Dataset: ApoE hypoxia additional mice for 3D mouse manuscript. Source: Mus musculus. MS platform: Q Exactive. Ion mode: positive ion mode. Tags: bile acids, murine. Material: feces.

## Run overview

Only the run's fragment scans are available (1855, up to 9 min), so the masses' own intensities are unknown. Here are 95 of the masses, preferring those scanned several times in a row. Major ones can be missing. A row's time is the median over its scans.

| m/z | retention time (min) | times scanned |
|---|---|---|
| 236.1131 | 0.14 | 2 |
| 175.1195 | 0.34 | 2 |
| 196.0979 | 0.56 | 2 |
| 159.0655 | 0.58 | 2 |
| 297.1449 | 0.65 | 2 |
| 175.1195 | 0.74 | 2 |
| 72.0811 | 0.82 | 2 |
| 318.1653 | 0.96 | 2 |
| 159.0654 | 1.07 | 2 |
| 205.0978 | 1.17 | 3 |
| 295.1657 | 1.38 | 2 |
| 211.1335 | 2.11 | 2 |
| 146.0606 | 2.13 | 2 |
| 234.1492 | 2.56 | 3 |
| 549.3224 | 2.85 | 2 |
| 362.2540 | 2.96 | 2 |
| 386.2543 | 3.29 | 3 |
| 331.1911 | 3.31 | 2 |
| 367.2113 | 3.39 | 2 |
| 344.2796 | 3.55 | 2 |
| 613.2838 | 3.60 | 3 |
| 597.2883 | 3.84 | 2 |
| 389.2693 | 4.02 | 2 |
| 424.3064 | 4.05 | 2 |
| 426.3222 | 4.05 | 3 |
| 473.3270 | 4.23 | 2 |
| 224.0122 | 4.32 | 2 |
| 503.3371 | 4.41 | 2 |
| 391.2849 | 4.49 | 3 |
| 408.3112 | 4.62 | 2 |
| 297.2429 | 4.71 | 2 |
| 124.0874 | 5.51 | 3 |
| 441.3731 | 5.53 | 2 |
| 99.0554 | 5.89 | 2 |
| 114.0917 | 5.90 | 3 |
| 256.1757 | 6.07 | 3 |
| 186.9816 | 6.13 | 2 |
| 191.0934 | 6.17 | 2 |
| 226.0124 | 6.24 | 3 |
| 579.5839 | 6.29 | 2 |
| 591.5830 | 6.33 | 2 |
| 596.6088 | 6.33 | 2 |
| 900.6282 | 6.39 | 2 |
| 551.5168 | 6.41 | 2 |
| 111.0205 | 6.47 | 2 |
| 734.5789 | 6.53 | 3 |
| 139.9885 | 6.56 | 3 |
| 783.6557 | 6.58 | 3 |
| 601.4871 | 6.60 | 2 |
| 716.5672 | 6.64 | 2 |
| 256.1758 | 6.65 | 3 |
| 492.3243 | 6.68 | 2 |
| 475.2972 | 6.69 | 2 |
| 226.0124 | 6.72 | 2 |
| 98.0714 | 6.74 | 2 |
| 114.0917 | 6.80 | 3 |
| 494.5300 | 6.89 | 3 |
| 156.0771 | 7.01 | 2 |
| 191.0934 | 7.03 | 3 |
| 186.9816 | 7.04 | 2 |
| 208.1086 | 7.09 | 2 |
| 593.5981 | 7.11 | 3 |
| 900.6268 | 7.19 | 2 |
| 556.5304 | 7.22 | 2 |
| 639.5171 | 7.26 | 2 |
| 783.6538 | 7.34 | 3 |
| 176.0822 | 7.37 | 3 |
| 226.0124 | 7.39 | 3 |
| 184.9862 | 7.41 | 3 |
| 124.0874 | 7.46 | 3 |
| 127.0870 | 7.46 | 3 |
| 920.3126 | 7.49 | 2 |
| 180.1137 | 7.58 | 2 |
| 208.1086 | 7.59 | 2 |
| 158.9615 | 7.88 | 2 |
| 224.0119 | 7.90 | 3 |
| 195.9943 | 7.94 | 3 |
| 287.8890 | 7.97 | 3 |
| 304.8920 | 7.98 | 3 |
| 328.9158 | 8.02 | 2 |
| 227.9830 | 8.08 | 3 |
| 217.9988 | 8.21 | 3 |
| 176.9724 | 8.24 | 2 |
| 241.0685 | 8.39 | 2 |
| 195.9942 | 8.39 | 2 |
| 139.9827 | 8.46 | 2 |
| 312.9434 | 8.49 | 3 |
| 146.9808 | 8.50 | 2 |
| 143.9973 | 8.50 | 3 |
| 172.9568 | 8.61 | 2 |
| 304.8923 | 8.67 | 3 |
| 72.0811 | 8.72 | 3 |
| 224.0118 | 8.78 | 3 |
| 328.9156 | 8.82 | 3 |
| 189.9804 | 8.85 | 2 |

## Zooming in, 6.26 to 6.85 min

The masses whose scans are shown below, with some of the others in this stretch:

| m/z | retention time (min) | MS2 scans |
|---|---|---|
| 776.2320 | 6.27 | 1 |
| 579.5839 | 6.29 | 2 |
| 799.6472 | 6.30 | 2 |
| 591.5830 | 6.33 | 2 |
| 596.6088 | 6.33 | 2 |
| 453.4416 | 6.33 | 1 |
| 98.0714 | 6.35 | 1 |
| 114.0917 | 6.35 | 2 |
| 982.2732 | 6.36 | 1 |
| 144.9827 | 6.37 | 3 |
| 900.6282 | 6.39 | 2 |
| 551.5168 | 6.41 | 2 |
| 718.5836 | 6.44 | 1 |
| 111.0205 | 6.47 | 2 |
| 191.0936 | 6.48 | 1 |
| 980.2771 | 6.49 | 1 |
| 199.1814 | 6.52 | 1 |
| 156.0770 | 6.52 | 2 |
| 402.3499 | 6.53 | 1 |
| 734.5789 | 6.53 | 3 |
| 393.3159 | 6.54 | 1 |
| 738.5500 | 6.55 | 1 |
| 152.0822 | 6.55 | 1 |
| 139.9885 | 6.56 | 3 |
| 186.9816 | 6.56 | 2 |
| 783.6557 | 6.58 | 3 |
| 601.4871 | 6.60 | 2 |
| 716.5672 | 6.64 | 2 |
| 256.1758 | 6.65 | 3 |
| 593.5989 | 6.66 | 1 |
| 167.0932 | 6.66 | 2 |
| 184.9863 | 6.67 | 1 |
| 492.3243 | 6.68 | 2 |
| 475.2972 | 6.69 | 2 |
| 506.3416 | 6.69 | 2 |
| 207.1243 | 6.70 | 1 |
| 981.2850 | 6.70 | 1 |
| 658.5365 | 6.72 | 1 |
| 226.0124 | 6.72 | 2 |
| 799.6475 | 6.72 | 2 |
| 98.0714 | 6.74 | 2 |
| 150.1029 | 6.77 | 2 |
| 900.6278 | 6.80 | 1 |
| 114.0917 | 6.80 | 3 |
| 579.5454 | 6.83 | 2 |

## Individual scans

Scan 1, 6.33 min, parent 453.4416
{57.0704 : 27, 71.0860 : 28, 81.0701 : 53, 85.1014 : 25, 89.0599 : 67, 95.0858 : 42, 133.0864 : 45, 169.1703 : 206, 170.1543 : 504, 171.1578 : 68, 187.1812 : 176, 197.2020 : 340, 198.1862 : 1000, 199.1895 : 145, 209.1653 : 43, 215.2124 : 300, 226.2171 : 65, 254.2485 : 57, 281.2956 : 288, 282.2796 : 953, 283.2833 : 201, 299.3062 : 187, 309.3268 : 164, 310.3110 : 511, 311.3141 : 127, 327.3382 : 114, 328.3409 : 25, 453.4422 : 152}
C28H57N2O2+; most likely C28H56N2O2 as [M+H]+. No structure assigned. Confidence 0.98.
Peak formulas, by exact mass: 453.4422 C28H57N2O2+ precursor; 327.3382 C20H43N2O+; 310.3110 C20H40NO+; 309.3268 C20H41N2+; 299.3062 C18H39N2O+; 282.2796 C18H36NO+; 281.2956 C18H37N2+; 254.2485 C16H32NO+; 226.2171 C14H28NO+; 215.2124 C12H27N2O+; 209.1653 C12H21N2O+; 198.1862 C12H24NO+; 197.2020 C12H25N2+; 187.1812 C10H23N2O+; 170.1543 C10H20NO+; 169.1703 C10H21N2+; 95.0858 C7H11+; 81.0701 C6H9+
Chance of each structure for C28H56N2O2 [M+H]+: 48% N-[2-(octanoylamino)ethyl]octadecanamide, CCCCCCCCCCCCCCCCCC(=O)NCCNC(=O)CCCCCCC; 3% CCCCCCCCCCCCCCCC(=O)NCCNC(=O)CCCCCCCCC (in silico); 49% other

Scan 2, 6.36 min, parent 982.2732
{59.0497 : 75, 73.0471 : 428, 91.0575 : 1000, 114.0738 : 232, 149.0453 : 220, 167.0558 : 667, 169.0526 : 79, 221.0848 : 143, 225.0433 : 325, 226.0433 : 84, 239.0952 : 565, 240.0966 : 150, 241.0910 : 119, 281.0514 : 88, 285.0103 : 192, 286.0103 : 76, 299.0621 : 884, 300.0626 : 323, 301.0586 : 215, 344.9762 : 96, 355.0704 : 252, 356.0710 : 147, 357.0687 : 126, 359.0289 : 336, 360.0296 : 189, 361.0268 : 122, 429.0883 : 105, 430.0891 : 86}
Reads as siloxane background ion. Confidence 0.95.

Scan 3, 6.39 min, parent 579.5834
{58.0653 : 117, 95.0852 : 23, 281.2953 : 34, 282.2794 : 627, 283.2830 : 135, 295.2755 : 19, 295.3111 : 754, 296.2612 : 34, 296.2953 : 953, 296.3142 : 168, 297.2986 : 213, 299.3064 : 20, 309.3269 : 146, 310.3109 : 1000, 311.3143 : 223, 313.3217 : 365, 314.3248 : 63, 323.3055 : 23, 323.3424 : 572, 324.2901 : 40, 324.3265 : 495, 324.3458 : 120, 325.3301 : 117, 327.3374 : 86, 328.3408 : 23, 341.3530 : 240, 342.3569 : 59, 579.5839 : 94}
C37H75N2O2+; most likely C37H74N2O2 as [M+H]+. No structure assigned. Confidence 0.94.
Peak formulas, by exact mass: 579.5839 C37H75N2O2+ precursor; 341.3530 C21H45N2O+; 327.3374 C20H43N2O+; 324.3265 C21H42NO+; 323.3424 C21H43N2+; 313.3217 C19H41N2O+; 310.3109 C20H40NO+; 309.3269 C20H41N2+; 296.2953 C19H38NO+; 295.3111 C19H39N2+; 282.2794 C18H36NO+; 58.0653 C3H8N+

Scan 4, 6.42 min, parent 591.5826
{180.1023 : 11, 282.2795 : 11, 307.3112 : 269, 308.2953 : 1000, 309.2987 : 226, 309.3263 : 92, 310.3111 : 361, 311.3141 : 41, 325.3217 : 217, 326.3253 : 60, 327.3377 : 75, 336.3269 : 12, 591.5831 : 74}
[M+H]+ of C38H74N2O2; a weak lead is N-[2-[[(Z)-octadec-9-enoyl]amino]ethyl]octadecanamide, CCCCCCCCC=CCCCCCCCC(=O)NCCNC(=O)CCCCCCCCCCCCCCCCC or something close to it. Confidence 0.62. Likely class: Fatty Acyls.
Peak formulas, by exact mass: 591.5831 C38H75N2O2+ precursor; 327.3377 C20H43N2O+; 325.3217 C20H41N2O+; 310.3111 C20H40NO+; 309.3263 C20H41N2+; 308.2953 C20H38NO+; 307.3112 C20H39N2+

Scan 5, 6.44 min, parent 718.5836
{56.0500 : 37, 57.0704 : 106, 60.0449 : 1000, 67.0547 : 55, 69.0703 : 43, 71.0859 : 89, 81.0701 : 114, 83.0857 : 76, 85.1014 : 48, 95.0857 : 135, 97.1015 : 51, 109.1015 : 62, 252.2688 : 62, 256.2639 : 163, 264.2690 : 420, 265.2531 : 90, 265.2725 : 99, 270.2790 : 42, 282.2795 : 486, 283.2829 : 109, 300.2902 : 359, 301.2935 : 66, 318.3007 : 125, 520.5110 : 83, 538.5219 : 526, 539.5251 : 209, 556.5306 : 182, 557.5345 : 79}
C40H80NO9+; most likely C40H79NO9 as [M+H]+. No structure assigned. Confidence 0.98. Likely class: Fatty Acyls.
Peak formulas, by exact mass: 556.5306 C34H70NO4+; 538.5219 C34H68NO3+; 520.5110 C34H66NO2+; 318.3007 C18H40NO3+; 300.2902 C18H38NO2+; 282.2795 C18H36NO+; 270.2790 C17H36NO+; 265.2531 C18H33O+; 264.2690 C18H34N+; 256.2639 C16H34NO+; 252.2688 C17H34N+; 109.1015 C8H13+; 97.1015 C7H13+; 95.0857 C7H11+; 85.1014 C6H13+; 83.0857 C6H11+; 81.0701 C6H9+; 71.0859 C5H11+; 69.0703 C5H9+; 67.0547 C5H7+; 60.0449 C2H6NO+; 57.0704 C4H9+

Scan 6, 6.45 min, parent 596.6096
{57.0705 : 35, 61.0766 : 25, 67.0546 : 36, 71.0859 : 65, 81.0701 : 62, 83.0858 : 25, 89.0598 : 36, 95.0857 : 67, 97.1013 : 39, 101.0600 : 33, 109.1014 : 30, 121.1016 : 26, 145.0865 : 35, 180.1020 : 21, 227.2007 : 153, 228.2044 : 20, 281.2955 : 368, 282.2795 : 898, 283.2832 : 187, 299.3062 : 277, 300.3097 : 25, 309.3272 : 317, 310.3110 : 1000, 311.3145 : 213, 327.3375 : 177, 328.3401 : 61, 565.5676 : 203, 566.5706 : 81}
Best ion formula, uncertain: C37H78N3O2+. Confidence 0.53.
Peak formulas, by exact mass: 565.5676 C36H73N2O2+ (CH5N lost); 327.3375 C20H43N2O+; 310.3110 C20H40NO+; 309.3272 C20H41N2+; 299.3062 C18H39N2O+; 282.2795 C18H36NO+; 281.2955 C18H37N2+; 227.2007 C14H27O2+; 95.0857 C7H11+; 81.0701 C6H9+; 71.0859 C5H11+
Chance of each structure for C37H74N2O2 [M+NH4]+: 50% N-[2-(heptadecanoylamino)ethyl]octadecanamide, CCCCCCCCCCCCCCCCCC(=O)NCCNC(=O)CCCCCCCCCCCCCCCC; 50% other

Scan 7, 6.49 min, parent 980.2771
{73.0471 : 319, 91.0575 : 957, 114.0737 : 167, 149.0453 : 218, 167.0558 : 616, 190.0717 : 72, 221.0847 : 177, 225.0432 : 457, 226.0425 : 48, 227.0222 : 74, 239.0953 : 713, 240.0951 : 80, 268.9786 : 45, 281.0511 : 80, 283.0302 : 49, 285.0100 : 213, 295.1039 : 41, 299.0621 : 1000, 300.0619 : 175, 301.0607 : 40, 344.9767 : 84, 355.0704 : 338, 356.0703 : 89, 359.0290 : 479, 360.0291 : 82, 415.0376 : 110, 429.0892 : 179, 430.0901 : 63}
Reads as siloxane background ion. Confidence 0.95.

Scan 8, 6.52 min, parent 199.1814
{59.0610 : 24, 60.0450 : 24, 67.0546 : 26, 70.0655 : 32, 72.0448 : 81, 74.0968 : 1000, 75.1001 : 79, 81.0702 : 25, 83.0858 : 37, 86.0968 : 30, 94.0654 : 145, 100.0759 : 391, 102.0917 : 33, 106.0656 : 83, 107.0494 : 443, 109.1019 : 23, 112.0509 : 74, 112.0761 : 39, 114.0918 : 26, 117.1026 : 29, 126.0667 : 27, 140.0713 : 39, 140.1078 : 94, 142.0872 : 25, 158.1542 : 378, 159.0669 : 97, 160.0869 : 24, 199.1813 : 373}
Best ion formula, uncertain: C11H23N2O+. Confidence 0.87. Likely class: Organic carbonic acids and derivatives.
Peak formulas, by exact mass: 199.1813 C11H23N2O+ precursor; 158.1542 C9H20NO+ (C2H3N lost); 140.1078 C8H14NO+ (C3H9N lost); 107.0494 C7H7O+; 106.0656 C7H8N+; 100.0759 C5H10NO+ (C6H13N lost); 94.0654 C6H8N+; 74.0968 C4H12N+; 72.0448 C3H6NO+

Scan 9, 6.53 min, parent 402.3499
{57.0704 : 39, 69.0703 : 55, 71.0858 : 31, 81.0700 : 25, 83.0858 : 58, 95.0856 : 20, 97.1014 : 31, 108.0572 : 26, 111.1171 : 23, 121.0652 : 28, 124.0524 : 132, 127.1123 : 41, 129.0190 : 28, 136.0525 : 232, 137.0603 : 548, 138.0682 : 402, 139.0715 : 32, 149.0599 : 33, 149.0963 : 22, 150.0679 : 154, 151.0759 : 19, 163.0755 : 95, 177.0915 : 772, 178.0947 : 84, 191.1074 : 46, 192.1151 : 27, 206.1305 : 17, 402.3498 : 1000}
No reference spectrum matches. No confident formula. Fragments with one fitting formula: 137.0603 C8H9O2+, 127.1123 C8H15O+, 83.0858 C6H11+, 69.0703 C5H9+, 57.0704 C4H9+.

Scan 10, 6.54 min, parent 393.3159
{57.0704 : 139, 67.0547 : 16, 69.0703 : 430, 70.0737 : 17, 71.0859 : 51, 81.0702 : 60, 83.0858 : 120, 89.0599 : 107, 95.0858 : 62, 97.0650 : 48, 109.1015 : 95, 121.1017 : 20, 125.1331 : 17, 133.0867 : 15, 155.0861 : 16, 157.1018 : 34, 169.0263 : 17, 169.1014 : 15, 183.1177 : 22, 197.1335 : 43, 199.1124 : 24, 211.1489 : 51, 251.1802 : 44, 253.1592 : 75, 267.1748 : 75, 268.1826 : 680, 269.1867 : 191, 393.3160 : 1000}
[M+H]+ of C28H40O; best candidate, uncertain: Ergosta-4,6,8(14),22-tetraen-3-one, CC(C)C(C)C=CC(C)C1CCC2=C3C=CC4=CC(=O)CCC4(C)C3CCC21C. Confidence 0.66.
Peak formulas, by exact mass: 393.3160 C28H41O+ precursor; 268.1826 C19H24O+•; 267.1748 C19H23O+; 253.1592 C18H21O+; 251.1802 C19H23+; 211.1489 C16H19+; 197.1335 C15H17+; 157.1018 C12H13+; 109.1015 C8H13+; 97.0650 C6H9O+; 95.0858 C7H11+; 83.0858 C6H11+; 81.0702 C6H9+; 71.0859 C5H11+; 69.0703 C5H9+; 57.0704 C4H9+
Chance of each structure for C28H40O [M+H]+: 66% Ergosta-4,6,8(14),22-tetraen-3-one, CC(C)C(C)C=CC(C)C1CCC2=C3C=CC4=CC(=O)CCC4(C)C3CCC21C; 34% other

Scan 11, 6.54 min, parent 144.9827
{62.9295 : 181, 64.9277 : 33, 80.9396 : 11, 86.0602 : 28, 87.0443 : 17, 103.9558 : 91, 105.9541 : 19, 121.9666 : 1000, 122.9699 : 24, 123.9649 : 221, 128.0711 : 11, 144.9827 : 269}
Reads as inorganic or metal-containing ion. Confidence 0.80.

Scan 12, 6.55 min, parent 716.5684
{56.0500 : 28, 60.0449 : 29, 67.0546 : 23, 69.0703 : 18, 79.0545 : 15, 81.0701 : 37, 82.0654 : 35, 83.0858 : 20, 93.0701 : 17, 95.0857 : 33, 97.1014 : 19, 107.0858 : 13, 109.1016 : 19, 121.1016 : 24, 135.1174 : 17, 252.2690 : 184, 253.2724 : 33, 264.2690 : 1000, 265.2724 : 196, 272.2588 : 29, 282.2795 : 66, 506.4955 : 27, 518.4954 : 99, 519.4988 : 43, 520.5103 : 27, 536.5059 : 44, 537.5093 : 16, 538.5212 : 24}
Probably HexCer 34:1;O3, C40H77NO9, as [M+H]+. Confidence 0.73.
Peak formulas, by exact mass: 536.5059 C34H66NO3+; 518.4954 C34H64NO2+; 282.2795 C18H36NO+; 264.2690 C18H34N+; 252.2690 C17H34N+

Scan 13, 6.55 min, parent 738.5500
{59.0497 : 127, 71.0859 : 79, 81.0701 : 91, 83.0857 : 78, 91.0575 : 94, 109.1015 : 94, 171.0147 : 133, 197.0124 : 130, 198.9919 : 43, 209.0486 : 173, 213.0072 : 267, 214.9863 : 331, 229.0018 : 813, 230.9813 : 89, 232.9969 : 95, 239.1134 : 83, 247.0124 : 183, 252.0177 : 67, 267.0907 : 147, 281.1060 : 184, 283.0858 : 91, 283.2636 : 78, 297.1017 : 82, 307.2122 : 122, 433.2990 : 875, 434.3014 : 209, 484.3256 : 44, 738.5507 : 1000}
The ion is C40H77NNaO9+. This ion alone may not settle the call.

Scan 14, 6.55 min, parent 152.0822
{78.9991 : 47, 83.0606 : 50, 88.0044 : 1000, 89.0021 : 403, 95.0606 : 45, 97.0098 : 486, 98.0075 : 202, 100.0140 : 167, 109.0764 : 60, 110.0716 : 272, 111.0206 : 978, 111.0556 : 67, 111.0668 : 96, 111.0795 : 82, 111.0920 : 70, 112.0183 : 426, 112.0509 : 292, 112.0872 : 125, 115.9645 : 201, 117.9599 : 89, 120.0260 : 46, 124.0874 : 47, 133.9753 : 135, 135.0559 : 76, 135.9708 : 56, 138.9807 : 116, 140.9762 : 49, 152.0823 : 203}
Best ion formula, uncertain: C7H10N3O+. A better scan would help confirm this. Some main peaks are unassigned, so the spectrum may be mixed.

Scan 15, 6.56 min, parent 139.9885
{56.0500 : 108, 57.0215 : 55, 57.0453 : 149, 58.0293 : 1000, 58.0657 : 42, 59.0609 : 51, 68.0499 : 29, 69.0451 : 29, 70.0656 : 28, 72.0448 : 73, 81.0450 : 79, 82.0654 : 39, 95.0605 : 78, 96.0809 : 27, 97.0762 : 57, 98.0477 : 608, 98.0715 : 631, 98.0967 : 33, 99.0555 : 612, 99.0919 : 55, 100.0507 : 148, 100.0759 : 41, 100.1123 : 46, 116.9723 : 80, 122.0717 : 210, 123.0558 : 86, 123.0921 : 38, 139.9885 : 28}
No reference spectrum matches. No confident formula.

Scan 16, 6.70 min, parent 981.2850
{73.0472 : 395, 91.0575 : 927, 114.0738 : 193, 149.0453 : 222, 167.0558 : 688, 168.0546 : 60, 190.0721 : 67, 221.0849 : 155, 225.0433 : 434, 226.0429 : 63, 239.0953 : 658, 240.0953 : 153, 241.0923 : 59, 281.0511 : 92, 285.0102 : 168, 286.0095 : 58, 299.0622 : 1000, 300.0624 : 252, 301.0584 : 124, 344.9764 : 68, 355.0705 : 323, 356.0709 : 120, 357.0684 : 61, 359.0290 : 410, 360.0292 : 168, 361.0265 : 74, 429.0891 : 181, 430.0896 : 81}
Reads as siloxane background ion. Confidence 0.95.

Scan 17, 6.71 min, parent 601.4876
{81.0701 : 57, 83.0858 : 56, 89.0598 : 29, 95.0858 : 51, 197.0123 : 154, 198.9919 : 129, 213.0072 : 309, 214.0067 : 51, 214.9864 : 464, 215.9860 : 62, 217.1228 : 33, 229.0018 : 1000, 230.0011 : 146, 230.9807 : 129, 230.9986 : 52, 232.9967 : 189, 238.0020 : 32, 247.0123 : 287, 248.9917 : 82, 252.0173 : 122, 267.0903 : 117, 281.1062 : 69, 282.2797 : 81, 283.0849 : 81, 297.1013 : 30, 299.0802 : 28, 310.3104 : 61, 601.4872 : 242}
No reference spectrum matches. No confident formula. Fragments with one fitting formula: 95.0858 C7H11+, 83.0858 C6H11+, 81.0701 C6H9+.

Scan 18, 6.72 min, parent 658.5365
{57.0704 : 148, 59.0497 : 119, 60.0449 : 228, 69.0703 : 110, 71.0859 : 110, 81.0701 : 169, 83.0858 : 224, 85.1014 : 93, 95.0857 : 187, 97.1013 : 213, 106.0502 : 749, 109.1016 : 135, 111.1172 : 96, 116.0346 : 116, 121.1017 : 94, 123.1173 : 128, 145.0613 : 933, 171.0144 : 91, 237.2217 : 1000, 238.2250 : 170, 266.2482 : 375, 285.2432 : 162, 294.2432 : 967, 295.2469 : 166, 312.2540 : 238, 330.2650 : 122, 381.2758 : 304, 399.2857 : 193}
[M+NH4]+ of C36H68N2O7; a weak lead is CCCCCCCCCCCCCCCCCCC(=O)OC(CCCCC)CCCCCC(=O)NCC(=O)NC(CO)C(=O)O or something close to it. Confidence 0.52. Likely class: Carboxylic acids and derivatives.
Peak formulas, by exact mass: 399.2857 C21H39N2O5+; 330.2650 C18H36NO4+; 312.2540 C18H34NO3+; 294.2432 C18H32NO2+; 285.2432 C17H33O3+; 266.2482 C17H32NO+; 237.2217 C16H29O+; 145.0613 C5H9N2O3+; 123.1173 C9H15+; 121.1017 C9H13+; 116.0346 C4H6NO3+; 111.1172 C8H15+; 109.1016 C8H13+; 106.0502 C3H8NO3+; 97.1013 C7H13+; 95.0857 C7H11+; 85.1014 C6H13+; 83.0858 C6H11+; 81.0701 C6H9+; 71.0859 C5H11+; 69.0703 C5H9+; 60.0449 C2H6NO+; 59.0497 C3H7O+; 57.0704 C4H9+

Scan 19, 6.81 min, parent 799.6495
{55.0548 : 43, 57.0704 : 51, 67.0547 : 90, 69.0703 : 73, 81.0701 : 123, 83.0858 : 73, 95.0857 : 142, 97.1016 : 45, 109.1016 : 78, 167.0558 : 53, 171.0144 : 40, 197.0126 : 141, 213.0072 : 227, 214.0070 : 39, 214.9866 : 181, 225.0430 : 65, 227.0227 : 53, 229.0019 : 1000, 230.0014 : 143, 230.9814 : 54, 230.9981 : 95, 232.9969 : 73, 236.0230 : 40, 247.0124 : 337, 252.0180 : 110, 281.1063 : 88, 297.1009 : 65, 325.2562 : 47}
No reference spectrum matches. No confident formula. Fragments with one fitting formula: 109.1016 C8H13+, 95.0857 C7H11+, 83.0858 C6H11+, 81.0701 C6H9+, 69.0703 C5H9+, 67.0547 C5H7+, 57.0704 C4H9+.

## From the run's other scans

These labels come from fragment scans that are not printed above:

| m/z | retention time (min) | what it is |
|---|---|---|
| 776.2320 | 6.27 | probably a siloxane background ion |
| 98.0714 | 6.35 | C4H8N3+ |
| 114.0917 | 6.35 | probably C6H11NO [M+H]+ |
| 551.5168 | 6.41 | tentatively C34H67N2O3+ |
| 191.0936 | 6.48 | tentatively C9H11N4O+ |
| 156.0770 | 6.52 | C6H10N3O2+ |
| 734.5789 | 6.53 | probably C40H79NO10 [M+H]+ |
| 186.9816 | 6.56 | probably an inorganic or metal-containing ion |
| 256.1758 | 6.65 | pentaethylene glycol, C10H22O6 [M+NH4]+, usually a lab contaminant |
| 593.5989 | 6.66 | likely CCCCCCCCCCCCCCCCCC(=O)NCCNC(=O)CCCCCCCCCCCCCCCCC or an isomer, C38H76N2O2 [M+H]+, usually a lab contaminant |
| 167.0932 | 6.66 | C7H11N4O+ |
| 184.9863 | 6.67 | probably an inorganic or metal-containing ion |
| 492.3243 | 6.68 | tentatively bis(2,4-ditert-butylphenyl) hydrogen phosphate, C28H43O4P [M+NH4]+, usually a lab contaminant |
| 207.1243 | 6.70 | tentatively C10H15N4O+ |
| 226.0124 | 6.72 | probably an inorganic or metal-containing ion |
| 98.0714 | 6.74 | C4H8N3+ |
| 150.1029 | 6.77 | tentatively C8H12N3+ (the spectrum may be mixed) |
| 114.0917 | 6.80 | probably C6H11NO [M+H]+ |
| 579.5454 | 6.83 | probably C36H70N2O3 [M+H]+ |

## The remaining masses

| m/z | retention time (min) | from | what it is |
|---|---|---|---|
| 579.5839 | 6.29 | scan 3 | probably C37H74N2O2 [M+H]+ |
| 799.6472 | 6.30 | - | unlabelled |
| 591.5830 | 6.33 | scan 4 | tentatively N-[2-[[(Z)-octadec-9-enoyl]amino]ethyl]octadecanamide or an isomer, C38H74N2O2 [M+H]+, usually a lab contaminant |
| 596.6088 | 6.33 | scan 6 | tentatively C37H78N3O2+ |
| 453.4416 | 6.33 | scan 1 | probably C28H56N2O2 [M+H]+ |
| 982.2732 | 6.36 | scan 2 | probably a siloxane background ion |
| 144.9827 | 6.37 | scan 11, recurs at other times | probably an inorganic or metal-containing ion (perhaps background, or a peak's tail) |
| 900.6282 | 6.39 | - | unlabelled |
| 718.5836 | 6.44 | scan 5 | probably C40H79NO9 [M+H]+ |
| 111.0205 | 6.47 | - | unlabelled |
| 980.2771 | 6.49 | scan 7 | probably a siloxane background ion |
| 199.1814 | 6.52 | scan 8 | tentatively C11H23N2O+ |
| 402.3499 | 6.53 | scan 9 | unlabelled |
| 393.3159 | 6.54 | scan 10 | tentatively Ergosta-4,6,8(14),22-tetraen-3-one, C28H40O [M+H]+ |
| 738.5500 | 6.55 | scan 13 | probably C40H77NNaO9+ |
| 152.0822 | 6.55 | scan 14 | tentatively C7H10N3O+ (the spectrum may be mixed) |
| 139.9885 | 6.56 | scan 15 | unlabelled |
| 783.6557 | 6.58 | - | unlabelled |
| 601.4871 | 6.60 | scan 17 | unlabelled |
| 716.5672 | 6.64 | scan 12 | likely HexCer 34:1;O3, C40H77NO9 [M+H]+ |
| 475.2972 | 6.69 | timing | probably [M+H]+ of the molecule that gives 492.3243 (C28H43O4P), usually a lab contaminant |
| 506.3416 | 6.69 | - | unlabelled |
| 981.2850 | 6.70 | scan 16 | probably a siloxane background ion |
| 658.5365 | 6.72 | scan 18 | tentatively CCCCCCCCCCCCCCCCCCC(=O)OC(CCCCC)CCCCCC(=O)NCC(=O)NC(CO)C(=O)O or an isomer, C36H68N2O7 [M+NH4]+ |
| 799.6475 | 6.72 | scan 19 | unlabelled |
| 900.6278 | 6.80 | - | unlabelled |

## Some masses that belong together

- At 6.68 min, 2 masses probably come from one molecule, tentatively bis(2,4-ditert-butylphenyl) hydrogen phosphate (C28H43O4P), usually a lab contaminant: 492.3243 [M+NH4]+ and 475.2972 [M+H]+.